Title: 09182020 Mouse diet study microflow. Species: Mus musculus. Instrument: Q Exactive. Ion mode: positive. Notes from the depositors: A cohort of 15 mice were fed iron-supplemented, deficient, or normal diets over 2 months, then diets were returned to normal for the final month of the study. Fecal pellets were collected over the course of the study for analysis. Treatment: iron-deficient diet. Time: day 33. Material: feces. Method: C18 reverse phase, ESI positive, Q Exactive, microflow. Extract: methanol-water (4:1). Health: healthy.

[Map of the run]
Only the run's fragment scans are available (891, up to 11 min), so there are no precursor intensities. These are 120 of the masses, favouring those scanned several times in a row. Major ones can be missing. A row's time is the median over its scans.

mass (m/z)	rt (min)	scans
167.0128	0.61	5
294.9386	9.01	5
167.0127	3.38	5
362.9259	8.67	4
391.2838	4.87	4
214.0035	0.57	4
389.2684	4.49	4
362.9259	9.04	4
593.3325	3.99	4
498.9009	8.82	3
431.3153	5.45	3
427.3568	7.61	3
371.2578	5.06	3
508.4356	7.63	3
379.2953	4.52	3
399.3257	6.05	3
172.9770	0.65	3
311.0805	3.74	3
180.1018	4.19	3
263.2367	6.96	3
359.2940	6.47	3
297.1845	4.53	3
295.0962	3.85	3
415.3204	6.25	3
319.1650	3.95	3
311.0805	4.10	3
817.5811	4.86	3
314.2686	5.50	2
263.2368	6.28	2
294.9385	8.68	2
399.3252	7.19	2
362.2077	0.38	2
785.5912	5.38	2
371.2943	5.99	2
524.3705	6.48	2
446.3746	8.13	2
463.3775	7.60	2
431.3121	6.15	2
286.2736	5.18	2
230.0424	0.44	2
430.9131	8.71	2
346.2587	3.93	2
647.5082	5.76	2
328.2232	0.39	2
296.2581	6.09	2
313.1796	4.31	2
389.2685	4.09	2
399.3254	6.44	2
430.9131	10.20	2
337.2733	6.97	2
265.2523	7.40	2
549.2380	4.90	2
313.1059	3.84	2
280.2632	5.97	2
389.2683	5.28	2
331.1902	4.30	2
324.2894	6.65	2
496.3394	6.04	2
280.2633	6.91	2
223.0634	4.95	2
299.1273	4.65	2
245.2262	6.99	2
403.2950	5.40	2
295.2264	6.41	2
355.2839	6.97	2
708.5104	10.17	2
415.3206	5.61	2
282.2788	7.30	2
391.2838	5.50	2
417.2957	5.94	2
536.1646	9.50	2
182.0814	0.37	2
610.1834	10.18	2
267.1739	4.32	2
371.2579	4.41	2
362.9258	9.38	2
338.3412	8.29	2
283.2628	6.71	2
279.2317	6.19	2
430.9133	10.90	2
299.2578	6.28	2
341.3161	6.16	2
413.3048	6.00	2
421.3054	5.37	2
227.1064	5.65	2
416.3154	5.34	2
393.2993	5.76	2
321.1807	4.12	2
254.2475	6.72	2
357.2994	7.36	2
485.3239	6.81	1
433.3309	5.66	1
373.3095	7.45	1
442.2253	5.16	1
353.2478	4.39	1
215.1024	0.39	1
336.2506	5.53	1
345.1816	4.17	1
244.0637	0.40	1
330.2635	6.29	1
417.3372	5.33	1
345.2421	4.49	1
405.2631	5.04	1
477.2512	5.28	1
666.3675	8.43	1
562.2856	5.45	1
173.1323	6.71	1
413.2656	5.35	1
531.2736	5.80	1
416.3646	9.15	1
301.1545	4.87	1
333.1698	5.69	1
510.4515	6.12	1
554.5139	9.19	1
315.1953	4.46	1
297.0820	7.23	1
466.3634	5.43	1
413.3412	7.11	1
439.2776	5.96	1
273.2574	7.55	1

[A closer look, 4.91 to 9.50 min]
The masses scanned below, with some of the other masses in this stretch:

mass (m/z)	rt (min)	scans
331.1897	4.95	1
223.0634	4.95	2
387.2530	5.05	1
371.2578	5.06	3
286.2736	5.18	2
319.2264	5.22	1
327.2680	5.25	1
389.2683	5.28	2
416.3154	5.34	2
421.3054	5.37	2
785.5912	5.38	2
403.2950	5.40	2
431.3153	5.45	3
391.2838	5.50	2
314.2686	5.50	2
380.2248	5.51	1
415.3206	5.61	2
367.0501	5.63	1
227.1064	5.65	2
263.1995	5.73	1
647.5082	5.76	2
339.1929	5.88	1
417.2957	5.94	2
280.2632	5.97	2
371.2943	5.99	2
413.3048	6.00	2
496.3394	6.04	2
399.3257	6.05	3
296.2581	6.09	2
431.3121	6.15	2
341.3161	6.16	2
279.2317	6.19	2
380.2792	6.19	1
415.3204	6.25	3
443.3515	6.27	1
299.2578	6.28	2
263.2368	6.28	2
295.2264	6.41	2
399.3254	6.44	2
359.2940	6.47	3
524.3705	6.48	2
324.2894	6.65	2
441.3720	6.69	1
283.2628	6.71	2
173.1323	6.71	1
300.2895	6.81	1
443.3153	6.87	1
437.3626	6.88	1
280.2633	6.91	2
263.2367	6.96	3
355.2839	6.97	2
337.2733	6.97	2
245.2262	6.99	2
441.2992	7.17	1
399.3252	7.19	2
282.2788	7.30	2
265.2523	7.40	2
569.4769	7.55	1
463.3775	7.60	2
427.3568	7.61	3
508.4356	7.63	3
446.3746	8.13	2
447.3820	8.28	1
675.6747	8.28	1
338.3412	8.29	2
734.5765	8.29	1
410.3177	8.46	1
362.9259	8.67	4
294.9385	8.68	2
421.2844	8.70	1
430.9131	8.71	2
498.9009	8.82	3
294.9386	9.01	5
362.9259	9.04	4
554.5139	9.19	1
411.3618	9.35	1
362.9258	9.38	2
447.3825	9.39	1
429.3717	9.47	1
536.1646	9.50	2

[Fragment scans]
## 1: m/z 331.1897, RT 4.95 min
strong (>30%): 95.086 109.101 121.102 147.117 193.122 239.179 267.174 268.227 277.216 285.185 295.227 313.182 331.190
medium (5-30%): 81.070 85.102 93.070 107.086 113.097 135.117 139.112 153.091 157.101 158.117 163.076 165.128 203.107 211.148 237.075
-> Ion formula C20H27O4+; adduct and structure open.
Peak formulas, by exact mass:
331.190 = C20H27O4+ (precursor)
285.185 = C19H25O2+ (loss of CH2O2)
267.174 = C19H23O+ (loss of CH2O2 + H2O)
239.179 = C18H23+ (loss of C2H4O4)
211.148 = C16H19+ (loss of C4H8O4)
203.107 = C13H15O2+ (loss of C7H12O2)
193.122 = C12H17O2+ (loss of C8H10O2)
165.128 = C11H17O+ (loss of C9H10O3)
163.076 = C10H11O2+ (loss of C10H16O2)
157.101 = C12H13+ (loss of C8H14O4)
153.091 = C9H13O2+ (loss of C11H14O2)
147.117 = C11H15+ (loss of C9H12O4)
139.112 = C9H15O+ (loss of C11H12O3)
113.097 = C7H13O+
109.101 = C8H13+
107.086 = C8H11+
95.086 = C7H11+
93.070 = C7H9+
85.102 = C6H13+
81.070 = C6H9+
Candidates for C20H26O4 [M+H]+, with the chance of each:
CC(C(=O)O)c1ccc2c(c1)CCC1C(C)(C(=O)O)CCCC21C (13%)
not listed (87%)

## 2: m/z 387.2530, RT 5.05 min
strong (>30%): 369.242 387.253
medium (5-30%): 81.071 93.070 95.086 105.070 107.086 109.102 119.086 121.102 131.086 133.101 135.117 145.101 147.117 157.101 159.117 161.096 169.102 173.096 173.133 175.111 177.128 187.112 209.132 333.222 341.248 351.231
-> Level 3: related to the [M+H-H2O]+ ion of Gitoxigenin, CC12CCC(O)CC1CCC1C2CCC2(C)C(C3=CC(=O)OC3)C(O)CC12O, with +CH2 (+14.0157 Da). Ion formula C24H35O4+. The link is tentative.
Peak formulas, by exact mass:
387.253 = C24H35O4+ (precursor)
369.242 = C24H33O3+ (loss of H2O)
333.222 = C24H29O+ (loss of 3 H2O)
209.132 = C16H17+ (loss of C8H18O4)
173.133 = C13H17+
169.102 = C13H13+
159.117 = C12H15+
157.101 = C12H13+
147.117 = C11H15+
145.101 = C11H13+
133.101 = C10H13+
131.086 = C10H11+
119.086 = C9H11+
109.102 = C8H13+
107.086 = C8H11+
105.070 = C8H9+
95.086 = C7H11+
93.070 = C7H9+
81.071 = C6H9+

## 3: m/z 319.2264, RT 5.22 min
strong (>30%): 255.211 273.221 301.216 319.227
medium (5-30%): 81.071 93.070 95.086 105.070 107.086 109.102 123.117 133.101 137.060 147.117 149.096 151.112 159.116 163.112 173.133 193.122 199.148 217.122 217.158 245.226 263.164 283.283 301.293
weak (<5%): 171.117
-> Ion formula C20H31O3+; adduct and structure open.
Peak formulas, by exact mass:
319.227 = C20H31O3+ (precursor)
301.216 = C20H29O2+ (loss of H2O)
273.221 = C19H29O+ (loss of CH2O2)
263.164 = C16H23O3+ (loss of C4H8)
255.211 = C19H27+ (loss of CH2O2 + H2O)
245.226 = C18H29+ (loss of C2H2O3)
217.158 = C15H21O+ (loss of C5H10O2)
217.122 = C14H17O2+ (loss of C6H14O)
199.148 = C15H19+ (loss of C5H12O3)
193.122 = C12H17O2+ (loss of C8H14O)
173.133 = C13H17+ (loss of C7H14O3)
171.117 = C13H15+ (loss of C7H16O3)
163.112 = C11H15O+ (loss of C9H16O2)
159.116 = C12H15+ (loss of C8H16O3)
151.112 = C10H15O+ (loss of C10H16O2)
149.096 = C10H13O+ (loss of C10H18O2)
147.117 = C11H15+ (loss of C9H16O3)
137.060 = C8H9O2+ (loss of C12H22O)
133.101 = C10H13+ (loss of C10H18O3)
123.117 = C9H15+ (loss of C11H16O3)
109.102 = C8H13+
107.086 = C8H11+
105.070 = C8H9+
95.086 = C7H11+
93.070 = C7H9+
81.071 = C6H9+

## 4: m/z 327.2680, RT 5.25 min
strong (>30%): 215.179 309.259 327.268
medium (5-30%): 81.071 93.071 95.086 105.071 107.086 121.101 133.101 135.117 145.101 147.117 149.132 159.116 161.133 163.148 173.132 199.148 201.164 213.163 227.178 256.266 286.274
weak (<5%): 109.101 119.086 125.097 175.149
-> Ion formula C23H35O+; adduct and structure open. Class: Steroids and steroid derivatives.
Peak formulas, by exact mass:
327.268 = C23H35O+ (precursor)
309.259 = C23H33+ (loss of H2O)
215.179 = C16H23+ (loss of C7H12O)
213.163 = C16H21+ (loss of C7H14O)
201.164 = C15H21+ (loss of C8H14O)
199.148 = C15H19+ (loss of C8H16O)
175.149 = C13H19+ (loss of C10H16O)
173.132 = C13H17+ (loss of C10H18O)
163.148 = C12H19+ (loss of C11H16O)
161.133 = C12H17+ (loss of C11H18O)
159.116 = C12H15+ (loss of C11H20O)
149.132 = C11H17+ (loss of C12H18O)
147.117 = C11H15+ (loss of C12H20O)
145.101 = C11H13+ (loss of C12H22O)
133.101 = C10H13+ (loss of C13H22O)
125.097 = C8H13O+
119.086 = C9H11+
109.101 = C8H13+
107.086 = C8H11+
105.071 = C8H9+
95.086 = C7H11+
93.071 = C7H9+
81.071 = C6H9+

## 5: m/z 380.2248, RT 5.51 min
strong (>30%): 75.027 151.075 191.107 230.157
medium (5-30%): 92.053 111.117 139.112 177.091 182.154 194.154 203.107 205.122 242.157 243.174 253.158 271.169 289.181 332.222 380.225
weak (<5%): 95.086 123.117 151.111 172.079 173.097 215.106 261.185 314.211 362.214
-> Likely formula C21H33NO3S ([M+H]+, ion C21H34NO3S+).
Peak formulas, by exact mass:
380.225 = C21H34NO3S+ (precursor)
332.222 = C20H30NO3+ (loss of CH4S)
289.181 = C18H25O3+ (loss of C3H9NS)
271.169 = C18H23O2+
261.185 = C17H25O2+ (loss of C4H9NOS)
253.158 = C18H21O+
243.174 = C17H23O+ (loss of C4H11NO2S)
242.157 = C13H24NOS+ (loss of C8H10O2)
230.157 = C12H24NOS+ (loss of C9H10O2)
205.122 = C13H17O2+ (loss of C8H17NOS)
203.107 = C13H15O2+ (loss of C8H19NOS)
194.154 = C12H20NO+ (loss of C9H14O2S)
191.107 = C12H15O2+ (loss of C9H19NOS)
182.154 = C11H20NO+ (loss of C10H14O2S)
177.091 = C11H13O2+
151.075 = C9H11O2+
139.112 = C9H15O+
111.117 = C8H15+
95.086 = C7H11+
92.053 = C3H10NS+
75.027 = C3H7S+
Candidates for C21H33NO3S [M+H]+, with the chance of each:
CSCCNC(=O)C(C)CCCC1(C)CCc2cc(O)c(C)c(C)c2O1 (in silico) (21%)
not listed (79%)

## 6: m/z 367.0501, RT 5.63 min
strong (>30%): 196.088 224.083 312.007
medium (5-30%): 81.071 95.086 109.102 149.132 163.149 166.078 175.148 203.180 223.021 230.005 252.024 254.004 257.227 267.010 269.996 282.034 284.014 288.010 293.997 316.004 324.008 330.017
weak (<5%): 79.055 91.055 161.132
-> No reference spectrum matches. Formula: undetermined. By mass alone: 163.149 C12H19+, 149.132 C11H17+, 95.086 C7H11+.

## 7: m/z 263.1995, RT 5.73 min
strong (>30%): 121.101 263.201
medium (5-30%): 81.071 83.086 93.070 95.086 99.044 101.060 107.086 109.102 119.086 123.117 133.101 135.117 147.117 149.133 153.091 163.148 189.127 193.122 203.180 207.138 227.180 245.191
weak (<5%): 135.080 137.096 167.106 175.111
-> Ion formula C17H27O2+; adduct and structure open.
Peak formulas, by exact mass:
263.201 = C17H27O2+ (precursor)
245.191 = C17H25O+ (loss of H2O)
227.180 = C17H23+ (loss of 2 H2O)
207.138 = C13H19O2+ (loss of C4H8)
203.180 = C15H23+ (loss of C2H4O2)
193.122 = C12H17O2+ (loss of C5H10)
189.127 = C13H17O+ (loss of C4H10O)
175.111 = C12H15O+ (loss of C5H12O)
167.106 = C10H15O2+ (loss of C7H12)
163.148 = C12H19+ (loss of C5H8O2)
153.091 = C9H13O2+ (loss of C8H14)
149.133 = C11H17+ (loss of C6H10O2)
147.117 = C11H15+ (loss of C6H12O2)
137.096 = C9H13O+ (loss of C8H14O)
135.080 = C9H11O+ (loss of C8H16O)
133.101 = C10H13+ (loss of C7H14O2)
123.117 = C9H15+ (loss of C8H12O2)
119.086 = C9H11+ (loss of C8H16O2)
109.102 = C8H13+ (loss of C9H14O2)
107.086 = C8H11+ (loss of C9H16O2)
101.060 = C5H9O2+ (loss of C12H18)
99.044 = C5H7O2+ (loss of C12H20)
95.086 = C7H11+ (loss of C10H16O2)
93.070 = C7H9+ (loss of C10H18O2)
83.086 = C6H11+ (loss of C11H16O2)
81.071 = C6H9+ (loss of C11H18O2)

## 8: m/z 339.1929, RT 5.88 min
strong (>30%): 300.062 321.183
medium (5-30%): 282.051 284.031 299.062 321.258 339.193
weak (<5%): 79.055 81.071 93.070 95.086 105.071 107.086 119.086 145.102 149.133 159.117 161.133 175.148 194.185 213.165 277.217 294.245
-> Likely formula C20H28O3 ([M+Na]+, ion C20H28NaO3+).
Peak formulas, by exact mass:
339.193 = C20H28NaO3+ (precursor)
321.183 = C20H26NaO2+ (loss of H2O)
Candidates for C20H28O3 [M+Na]+, with the chance of each:
CC(C)(O)c1ccc2c(c1)CCC1C(C)(C(=O)O)CCCC21C (10%)
CC(C)c1ccc2c(c1)C(O)CC1C(C)(C(=O)O)CCCC21C (5%)
not listed (85%)

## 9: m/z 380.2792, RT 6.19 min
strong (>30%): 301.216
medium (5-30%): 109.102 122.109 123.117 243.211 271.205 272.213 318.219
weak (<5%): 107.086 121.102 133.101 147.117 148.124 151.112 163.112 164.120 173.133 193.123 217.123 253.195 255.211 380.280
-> Ion formula C22H38NO4+; adduct and structure open. Class: Prenol lipids.
Peak formulas, by exact mass:
380.280 = C22H38NO4+ (precursor)
301.216 = C20H29O2+
272.213 = C19H28O+•
271.205 = C19H27O+
255.211 = C19H27+
253.195 = C19H25+
243.211 = C18H27+ (loss of C4H11NO4)
193.123 = C12H17O2+ (loss of C10H21NO2)
147.117 = C11H15+
133.101 = C10H13+
123.117 = C9H15+
109.102 = C8H13+

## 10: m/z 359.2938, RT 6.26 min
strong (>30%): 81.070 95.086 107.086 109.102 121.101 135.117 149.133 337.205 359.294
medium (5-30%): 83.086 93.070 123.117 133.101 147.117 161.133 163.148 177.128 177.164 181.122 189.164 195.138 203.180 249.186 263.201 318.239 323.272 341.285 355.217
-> Tentatively Lithocholic acid, CC(CCC(=O)O)C1CCC2C3CCC4CC(O)CCC4(C)C3CCC12C (C24H40O3, [M+H-H2O]+). Class: Steroids and steroid derivatives.
Peak formulas, by exact mass:
359.294 = C24H39O2+ (precursor)
341.285 = C24H37O+ (loss of H2O)
263.201 = C17H27O2+ (loss of C7H12)
249.186 = C16H25O2+ (loss of C8H14)
203.180 = C15H23+ (loss of C9H16O2)
195.138 = C12H19O2+ (loss of C12H20)
189.164 = C14H21+ (loss of C10H18O2)
181.122 = C11H17O2+ (loss of C13H22)
177.164 = C13H21+ (loss of C11H18O2)
177.128 = C12H17O+ (loss of C12H22O)
163.148 = C12H19+ (loss of C12H20O2)
161.133 = C12H17+ (loss of C12H22O2)
149.133 = C11H17+
147.117 = C11H15+
133.101 = C10H13+
123.117 = C9H15+
109.102 = C8H13+
107.086 = C8H11+
95.086 = C7H11+
93.070 = C7H9+
83.086 = C6H11+
81.070 = C6H9+
Candidates for C24H40O3 [M+H-H2O]+, with the chance of each:
Lithocholic acid, CC(CCC(=O)O)C1CCC2C3CCC4CC(O)CCC4(C)C3CCC12C (59%)
CC(CCC(=O)O)C1CCC2C3CCC4CCCC(O)C4(C)C3CCC12C (4%)
7alpha-Hydroxy-5beta-cholan-24-oic Acid, CC(CCC(=O)O)C1CCC2C3C(O)CC4CCCCC4(C)C3CCC12C (3%)
not listed (34%)

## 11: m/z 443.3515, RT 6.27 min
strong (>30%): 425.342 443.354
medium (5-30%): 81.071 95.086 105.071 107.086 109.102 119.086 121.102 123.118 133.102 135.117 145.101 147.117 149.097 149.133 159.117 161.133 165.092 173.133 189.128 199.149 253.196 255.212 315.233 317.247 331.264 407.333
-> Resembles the [M+H-2H2O]+ spectrum of Latimerol (CC(CCCC(CO)CO)C1CCC2C3C(O)CC4CC(O)CCC4(C)C3CC(O)C12C, m/z 417.3363); the precursor differs by +C2H2. That gives C29H47O3+. Reads as C2H2 more (two carbons and a double bond). The formula is firmer than the structure.
Peak formulas, by exact mass:
443.354 = C29H47O3+ (precursor)
425.342 = C29H45O2+ (loss of H2O)
331.264 = C22H35O2+ (loss of C7H12O)
317.247 = C21H33O2+ (loss of C8H14O)
253.196 = C19H25+ (loss of C10H22O3)
199.149 = C15H19+
173.133 = C13H17+
161.133 = C12H17+
159.117 = C12H15+
149.133 = C11H17+
147.117 = C11H15+
145.101 = C11H13+
133.102 = C10H13+
123.118 = C9H15+
119.086 = C9H11+
109.102 = C8H13+
107.086 = C8H11+
105.071 = C8H9+
95.086 = C7H11+

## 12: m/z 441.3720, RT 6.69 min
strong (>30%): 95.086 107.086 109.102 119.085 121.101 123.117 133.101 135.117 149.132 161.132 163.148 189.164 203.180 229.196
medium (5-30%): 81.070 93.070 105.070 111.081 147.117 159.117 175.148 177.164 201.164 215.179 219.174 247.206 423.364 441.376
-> Ion formula C30H49O2+; adduct and structure open. Class: Prenol lipids.
Peak formulas, by exact mass:
441.376 = C30H49O2+ (precursor)
247.206 = C17H27O+ (loss of C13H22O)
229.196 = C17H25+
219.174 = C15H23O+
215.179 = C16H23+
203.180 = C15H23+
201.164 = C15H21+
189.164 = C14H21+
177.164 = C13H21+
175.148 = C13H19+
163.148 = C12H19+
161.132 = C12H17+
159.117 = C12H15+
149.132 = C11H17+
147.117 = C11H15+
133.101 = C10H13+
123.117 = C9H15+
119.085 = C9H11+
111.081 = C7H11O+
109.102 = C8H13+
107.086 = C8H11+
105.070 = C8H9+
95.086 = C7H11+
93.070 = C7H9+
81.070 = C6H9+

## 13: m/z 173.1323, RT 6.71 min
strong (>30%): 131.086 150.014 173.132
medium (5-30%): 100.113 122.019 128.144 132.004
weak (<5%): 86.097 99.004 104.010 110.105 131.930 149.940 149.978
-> Tentative composition C13H17+. May be an in-source fragment.

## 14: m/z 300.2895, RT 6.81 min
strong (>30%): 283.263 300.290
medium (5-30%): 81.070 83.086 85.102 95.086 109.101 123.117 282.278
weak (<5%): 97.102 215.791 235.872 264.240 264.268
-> Ion formula C18H38NO2+; adduct and structure open. Class: Organonitrogen compounds.
Peak formulas, by exact mass:
300.290 = C18H38NO2+ (precursor)
283.263 = C18H35O2+ (loss of NH3)
123.117 = C9H15+
109.101 = C8H13+
97.102 = C7H13+
95.086 = C7H11+
85.102 = C6H13+
83.086 = C6H11+
81.070 = C6H9+

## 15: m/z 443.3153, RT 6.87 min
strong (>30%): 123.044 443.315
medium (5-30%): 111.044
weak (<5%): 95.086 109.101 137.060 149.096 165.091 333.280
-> Level 3: related to the [M+H]+ ion of 5-[(Z)-14-(3,5-dihydroxyphenyl)tetradec-8-enyl]benzene-1,3-diol, Oc1cc(O)cc(CCCCCC=CCCCCCCCc2cc(O)cc(O)c2)c1, with +C2H6 (+30.0470 Da). That gives C28H42O4 ([M+H]+). The formula is firmer than the structure.
Peak formulas, by exact mass:
443.315 = C28H43O4+ (precursor)
137.060 = C8H9O2+
123.044 = C7H7O2+
111.044 = C6H7O2+
95.086 = C7H11+

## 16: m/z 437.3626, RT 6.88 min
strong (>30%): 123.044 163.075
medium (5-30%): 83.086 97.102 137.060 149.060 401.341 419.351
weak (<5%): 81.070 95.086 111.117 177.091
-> Likely formula C27H48O4 ([M+H]+, ion C27H49O4+).
Peak formulas, by exact mass:
401.341 = C27H45O2+ (loss of 2 H2O)
177.091 = C11H13O2+
163.075 = C10H11O2+
149.060 = C9H9O2+
137.060 = C8H9O2+
123.044 = C7H7O2+
97.102 = C7H13+
83.086 = C6H11+
Candidates for C27H48O4 [M+H]+, with the chance of each:
OCCCCCCCCCCCCCCCCCCCC(O)Cc1cc(O)cc(O)c1 (in silico) (7%)
CCCCCCC(O)C(O)CCCCCCCCCCCCCc1cc(O)cc(O)c1 (in silico) (6%)
not listed (87%)

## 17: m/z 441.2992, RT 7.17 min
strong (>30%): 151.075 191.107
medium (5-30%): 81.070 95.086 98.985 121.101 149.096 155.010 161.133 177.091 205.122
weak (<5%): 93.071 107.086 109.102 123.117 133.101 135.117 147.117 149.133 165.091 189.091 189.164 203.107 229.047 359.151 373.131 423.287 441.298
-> Ion formula C28H41O4+; adduct and structure open.
Peak formulas, by exact mass:
441.298 = C28H41O4+ (precursor)
205.122 = C13H17O2+
191.107 = C12H15O2+
177.091 = C11H13O2+
161.133 = C12H17+
151.075 = C9H11O2+
149.133 = C11H17+
149.096 = C10H13O+
123.117 = C9H15+
109.102 = C8H13+
107.086 = C8H11+
95.086 = C7H11+
81.070 = C6H9+

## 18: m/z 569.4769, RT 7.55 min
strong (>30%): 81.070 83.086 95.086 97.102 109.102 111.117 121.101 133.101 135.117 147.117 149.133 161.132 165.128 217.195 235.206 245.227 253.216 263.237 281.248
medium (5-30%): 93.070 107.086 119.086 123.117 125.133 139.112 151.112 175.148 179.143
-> Ion C34H65O6+; neutral C34H64O6, RDBE 3; structure open.
Peak formulas, by exact mass:
281.248 = C18H33O2+
263.237 = C18H31O+
253.216 = C16H29O2+
245.227 = C18H29+
235.206 = C16H27O+
217.195 = C16H25+
179.143 = C12H19O+
175.148 = C13H19+
165.128 = C11H17O+
161.132 = C12H17+
151.112 = C10H15O+
149.133 = C11H17+
147.117 = C11H15+
139.112 = C9H15O+
133.101 = C10H13+
125.133 = C9H17+
123.117 = C9H15+
119.086 = C9H11+
111.117 = C8H15+
109.102 = C8H13+
107.086 = C8H11+
97.102 = C7H13+
95.086 = C7H11+
93.070 = C7H9+
83.086 = C6H11+
81.070 = C6H9+

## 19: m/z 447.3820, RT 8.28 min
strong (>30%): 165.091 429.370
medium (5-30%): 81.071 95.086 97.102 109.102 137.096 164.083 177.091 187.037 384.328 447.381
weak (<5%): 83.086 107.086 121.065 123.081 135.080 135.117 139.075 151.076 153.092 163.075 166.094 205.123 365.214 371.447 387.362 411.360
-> Ion formula C29H51O3+; adduct and structure open.
Peak formulas, by exact mass:
447.381 = C29H51O3+ (precursor)
387.362 = C27H47O+ (loss of C2H4O2)
177.091 = C11H13O2+
165.091 = C10H13O2+
137.096 = C9H13O+
109.102 = C8H13+
97.102 = C7H13+
95.086 = C7H11+
81.071 = C6H9+
Candidates for C29H50O3 [M+H]+, with the chance of each:
Tocopherylquinone, CC1=C(C)C(=O)C(CCC(C)(O)CCCC(C)CCCC(C)CCCC(C)C)=C(C)C1=O (36%)
CC1=C(C)C2(O)OC(C)(CCCC(C)CCCC(C)CCCC(C)C)CCC2=C(C)C1=O (8%)
CC1=C(C)C2=C(CCC(C)(CCCC(C)CCCC(C)CCCC(C)C)O2)C(C)(O)C1=O (7%)
Cc1c(C)c2c(c(C)c1O)CCC(C)(CCCC(C)CC(O)CC(C)CCCC(C)C)O2 (6%)
CCCCCCCCCCCCCCCCC1(C)CCC2=C(C)C(=O)C(C)=C(C)C2(O)O1 (4%)
not listed (39%)

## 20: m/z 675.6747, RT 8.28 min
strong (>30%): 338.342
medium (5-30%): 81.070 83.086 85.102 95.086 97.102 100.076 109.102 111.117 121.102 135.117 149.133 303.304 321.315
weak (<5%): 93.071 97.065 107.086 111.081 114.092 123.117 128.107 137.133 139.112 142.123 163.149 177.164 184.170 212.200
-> Ion formula C44H87N2O2+; adduct and structure open. Class: Fatty Acyls.
Peak formulas, by exact mass:
338.342 = C22H44NO+
321.315 = C22H41O+
303.304 = C22H39+
149.133 = C11H17+
128.107 = C7H14NO+
123.117 = C9H15+
114.092 = C6H12NO+
111.117 = C8H15+
111.081 = C7H11O+
109.102 = C8H13+
100.076 = C5H10NO+
97.102 = C7H13+
95.086 = C7H11+
93.071 = C7H9+
85.102 = C6H13+
83.086 = C6H11+
81.070 = C6H9+

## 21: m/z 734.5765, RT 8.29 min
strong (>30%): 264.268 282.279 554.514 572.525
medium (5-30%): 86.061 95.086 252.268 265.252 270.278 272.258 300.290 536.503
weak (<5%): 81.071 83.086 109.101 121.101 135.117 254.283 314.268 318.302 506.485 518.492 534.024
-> Likely formula C40H79NO10 ([M+H]+, ion C40H80NO10+).
Peak formulas, by exact mass:
572.525 = C34H70NO5+ (loss of C6H10O5)
554.514 = C34H68NO4+ (loss of C6H12O6)
536.503 = C34H66NO3+ (loss of C6H14O7)
314.268 = C18H36NO3+
300.290 = C18H38NO2+
282.279 = C18H36NO+
272.258 = C16H34NO2+
265.252 = C18H33O+
264.268 = C18H34N+
252.268 = C17H34N+
95.086 = C7H11+
86.061 = C4H8NO+

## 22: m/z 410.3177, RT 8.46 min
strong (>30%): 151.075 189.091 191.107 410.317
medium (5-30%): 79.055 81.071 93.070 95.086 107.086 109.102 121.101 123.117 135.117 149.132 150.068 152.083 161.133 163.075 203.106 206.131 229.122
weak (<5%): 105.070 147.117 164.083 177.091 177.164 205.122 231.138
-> The ion is best explained as C28H42O2+.
Peak formulas, by exact mass:
410.317 = C28H42O2+ (precursor)
231.138 = C15H19O2+ (loss of C13H23)
229.122 = C15H17O2+ (loss of C13H25)
206.131 = C13H18O2+•
205.122 = C13H17O2+
191.107 = C12H15O2+
189.091 = C12H13O2+
177.164 = C13H21+
177.091 = C11H13O2+
163.075 = C10H11O2+
161.133 = C12H17+
151.075 = C9H11O2+
150.068 = C9H10O2+•
149.132 = C11H17+
147.117 = C11H15+
123.117 = C9H15+
109.102 = C8H13+
107.086 = C8H11+
105.070 = C8H9+
95.086 = C7H11+
93.070 = C7H9+
81.071 = C6H9+
79.055 = C6H7+

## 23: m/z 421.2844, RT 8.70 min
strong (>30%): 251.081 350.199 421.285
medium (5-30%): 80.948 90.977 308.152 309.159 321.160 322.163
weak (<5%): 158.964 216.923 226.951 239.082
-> Likely formula C27H36N2O2 ([M+H]+, ion C27H37N2O2+). Class: Anthracenes.
Peak formulas, by exact mass:
421.285 = C27H37N2O2+ (precursor)
350.199 = C22H26N2O2+•
321.160 = C20H21N2O2+ (loss of C7H16)
309.159 = C19H21N2O2+ (loss of C8H16)
308.152 = C19H20N2O2+•
251.081 = C15H11N2O2+ (loss of C12H26)
Candidates for C27H36N2O2 [M+H]+, with the chance of each:
CCCCCCCCNc1ccc(NCCCCC)c2c1C(=O)c1ccccc1C2=O (in silico) (14%)
1-(2-ethylhexylamino)-4-(pentylamino)anthracene-9,10-dione, CCCCCNc1ccc(NCC(CC)CCCC)c2c1C(=O)c1ccccc1C2=O (6%)
CCCCC(CC)CNc1ccc(NCCC(C)C)c2c1C(=O)c1ccccc1C2=O (4%)
not listed (76%)

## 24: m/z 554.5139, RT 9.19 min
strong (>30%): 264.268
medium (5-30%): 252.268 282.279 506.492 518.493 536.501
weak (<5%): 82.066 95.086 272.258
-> Likely formula C34H67NO4 ([M+H]+, ion C34H68NO4+).
Peak formulas, by exact mass:
518.493 = C34H64NO2+ (loss of 2 H2O)
506.492 = C33H64NO2+ (loss of CH4O2)
282.279 = C18H36NO+
264.268 = C18H34N+
252.268 = C17H34N+

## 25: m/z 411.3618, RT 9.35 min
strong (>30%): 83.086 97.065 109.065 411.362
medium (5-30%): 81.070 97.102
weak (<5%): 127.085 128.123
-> Ion formula C29H47O+; adduct and structure open. Class: Steroids and steroid derivatives.
Peak formulas, by exact mass:
411.362 = C29H47O+ (precursor)
109.065 = C7H9O+
97.102 = C7H13+
97.065 = C6H9O+
83.086 = C6H11+
81.070 = C6H9+

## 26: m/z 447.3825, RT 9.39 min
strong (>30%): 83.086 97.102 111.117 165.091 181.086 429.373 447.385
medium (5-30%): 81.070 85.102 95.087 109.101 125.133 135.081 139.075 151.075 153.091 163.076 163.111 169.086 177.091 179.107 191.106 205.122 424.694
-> Ion formula C29H51O3+; adduct and structure open.
Peak formulas, by exact mass:
447.385 = C29H51O3+ (precursor)
429.373 = C29H49O2+ (loss of H2O)
205.122 = C13H17O2+
191.106 = C12H15O2+
181.086 = C10H13O3+
179.107 = C11H15O2+
177.091 = C11H13O2+
169.086 = C9H13O3+
165.091 = C10H13O2+
163.111 = C11H15O+
163.076 = C10H11O2+
153.091 = C9H13O2+
151.075 = C9H11O2+
139.075 = C8H11O2+
135.081 = C9H11O+
125.133 = C9H17+
111.117 = C8H15+
109.101 = C8H13+
97.102 = C7H13+
95.087 = C7H11+
85.102 = C6H13+
83.086 = C6H11+
81.070 = C6H9+

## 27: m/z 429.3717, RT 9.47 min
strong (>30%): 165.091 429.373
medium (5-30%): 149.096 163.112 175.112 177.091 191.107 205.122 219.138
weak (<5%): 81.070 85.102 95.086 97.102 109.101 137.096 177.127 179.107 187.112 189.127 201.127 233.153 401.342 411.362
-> Ion formula C29H49O2+; adduct and structure open. Class: Prenol lipids.
Peak formulas, by exact mass:
429.373 = C29H49O2+ (precursor)
219.138 = C14H19O2+
205.122 = C13H17O2+
191.107 = C12H15O2+
177.091 = C11H13O2+
175.112 = C12H15O+
165.091 = C10H13O2+
163.112 = C11H15O+
149.096 = C10H13O+
85.102 = C6H13+

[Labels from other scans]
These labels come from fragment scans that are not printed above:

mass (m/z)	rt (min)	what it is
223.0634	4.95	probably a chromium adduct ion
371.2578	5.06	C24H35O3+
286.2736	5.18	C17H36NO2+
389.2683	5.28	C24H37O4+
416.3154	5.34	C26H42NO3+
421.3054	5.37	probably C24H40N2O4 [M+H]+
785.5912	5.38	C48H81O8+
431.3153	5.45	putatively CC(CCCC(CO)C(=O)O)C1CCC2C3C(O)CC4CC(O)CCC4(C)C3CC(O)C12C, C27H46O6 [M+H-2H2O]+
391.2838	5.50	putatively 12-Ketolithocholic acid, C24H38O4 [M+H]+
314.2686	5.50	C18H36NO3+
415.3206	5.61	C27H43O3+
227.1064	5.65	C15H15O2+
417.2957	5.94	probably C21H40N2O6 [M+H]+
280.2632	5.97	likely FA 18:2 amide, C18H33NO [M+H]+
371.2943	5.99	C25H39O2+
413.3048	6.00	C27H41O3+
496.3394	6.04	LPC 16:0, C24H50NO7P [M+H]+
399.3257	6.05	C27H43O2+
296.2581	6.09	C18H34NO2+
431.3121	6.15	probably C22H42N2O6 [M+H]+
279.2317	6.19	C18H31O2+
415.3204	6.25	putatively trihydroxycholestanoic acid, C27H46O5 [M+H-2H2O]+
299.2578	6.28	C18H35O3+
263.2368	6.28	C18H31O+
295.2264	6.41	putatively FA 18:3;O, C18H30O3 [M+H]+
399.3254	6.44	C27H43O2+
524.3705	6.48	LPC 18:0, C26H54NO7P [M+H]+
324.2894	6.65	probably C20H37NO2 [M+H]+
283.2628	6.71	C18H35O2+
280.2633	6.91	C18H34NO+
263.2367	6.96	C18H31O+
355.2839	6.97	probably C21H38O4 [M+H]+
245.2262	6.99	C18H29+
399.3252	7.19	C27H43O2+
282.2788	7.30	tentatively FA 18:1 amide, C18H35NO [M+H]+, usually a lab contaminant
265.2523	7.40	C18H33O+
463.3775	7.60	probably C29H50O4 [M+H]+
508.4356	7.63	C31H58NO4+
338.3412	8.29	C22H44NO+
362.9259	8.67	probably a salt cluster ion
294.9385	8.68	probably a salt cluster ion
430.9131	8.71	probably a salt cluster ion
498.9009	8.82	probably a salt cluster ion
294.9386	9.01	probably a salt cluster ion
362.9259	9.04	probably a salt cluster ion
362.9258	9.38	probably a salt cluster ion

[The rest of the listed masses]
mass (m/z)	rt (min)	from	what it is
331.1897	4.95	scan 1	C20H27O4+
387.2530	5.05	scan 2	C24H35O4+
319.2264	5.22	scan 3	C20H31O3+
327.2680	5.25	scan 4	C23H35O+
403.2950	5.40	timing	probably [M+H-H2O]+ of the molecule that gives 421.3054 (C24H40N2O4)
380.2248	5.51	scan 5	probably C21H33NO3S [M+H]+
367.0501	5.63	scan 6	unknown
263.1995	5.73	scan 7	C17H27O2+
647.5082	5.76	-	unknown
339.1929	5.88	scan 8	probably C20H28O3 [M+Na]+
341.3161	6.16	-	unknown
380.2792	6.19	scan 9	C22H38NO4+
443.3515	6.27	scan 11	C29H47O3+
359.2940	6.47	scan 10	tentatively Lithocholic acid, C24H40O3 [M+H-H2O]+
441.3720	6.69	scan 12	C30H49O2+
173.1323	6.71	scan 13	tentatively C13H17+
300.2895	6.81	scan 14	C18H38NO2+
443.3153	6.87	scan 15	probably C28H42O4 [M+H]+
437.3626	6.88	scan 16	probably C27H48O4 [M+H]+
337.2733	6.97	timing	probably [M+H-H2O]+ of the molecule that gives 355.2839 (C21H38O4)
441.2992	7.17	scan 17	C28H41O4+
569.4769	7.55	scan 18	C34H65O6+
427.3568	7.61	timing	probably [M+H-2H2O]+ of the molecule that gives 463.3775 (C29H50O4)
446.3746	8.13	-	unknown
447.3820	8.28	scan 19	C29H51O3+
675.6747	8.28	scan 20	C44H87N2O2+
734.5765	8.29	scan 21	probably C40H79NO10 [M+H]+
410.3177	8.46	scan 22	C28H42O2+
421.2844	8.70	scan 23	probably C27H36N2O2 [M+H]+
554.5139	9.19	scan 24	probably C34H67NO4 [M+H]+
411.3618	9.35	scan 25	C29H47O+
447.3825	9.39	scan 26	C29H51O3+
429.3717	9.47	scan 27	C29H49O2+
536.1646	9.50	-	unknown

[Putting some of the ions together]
- At 5.37 min, 2 masses probably come from one molecule, C24H40N2O4: 421.3054 [M+H]+ and 403.2950 [M+H-H2O]+.
- At 6.97 min, 2 masses probably come from one molecule, C21H38O4: 355.2839 [M+H]+ and 337.2733 [M+H-H2O]+.
- At 7.60 min, 2 masses probably come from one molecule, C29H50O4: 463.3775 [M+H]+ and 427.3568 [M+H-2H2O]+.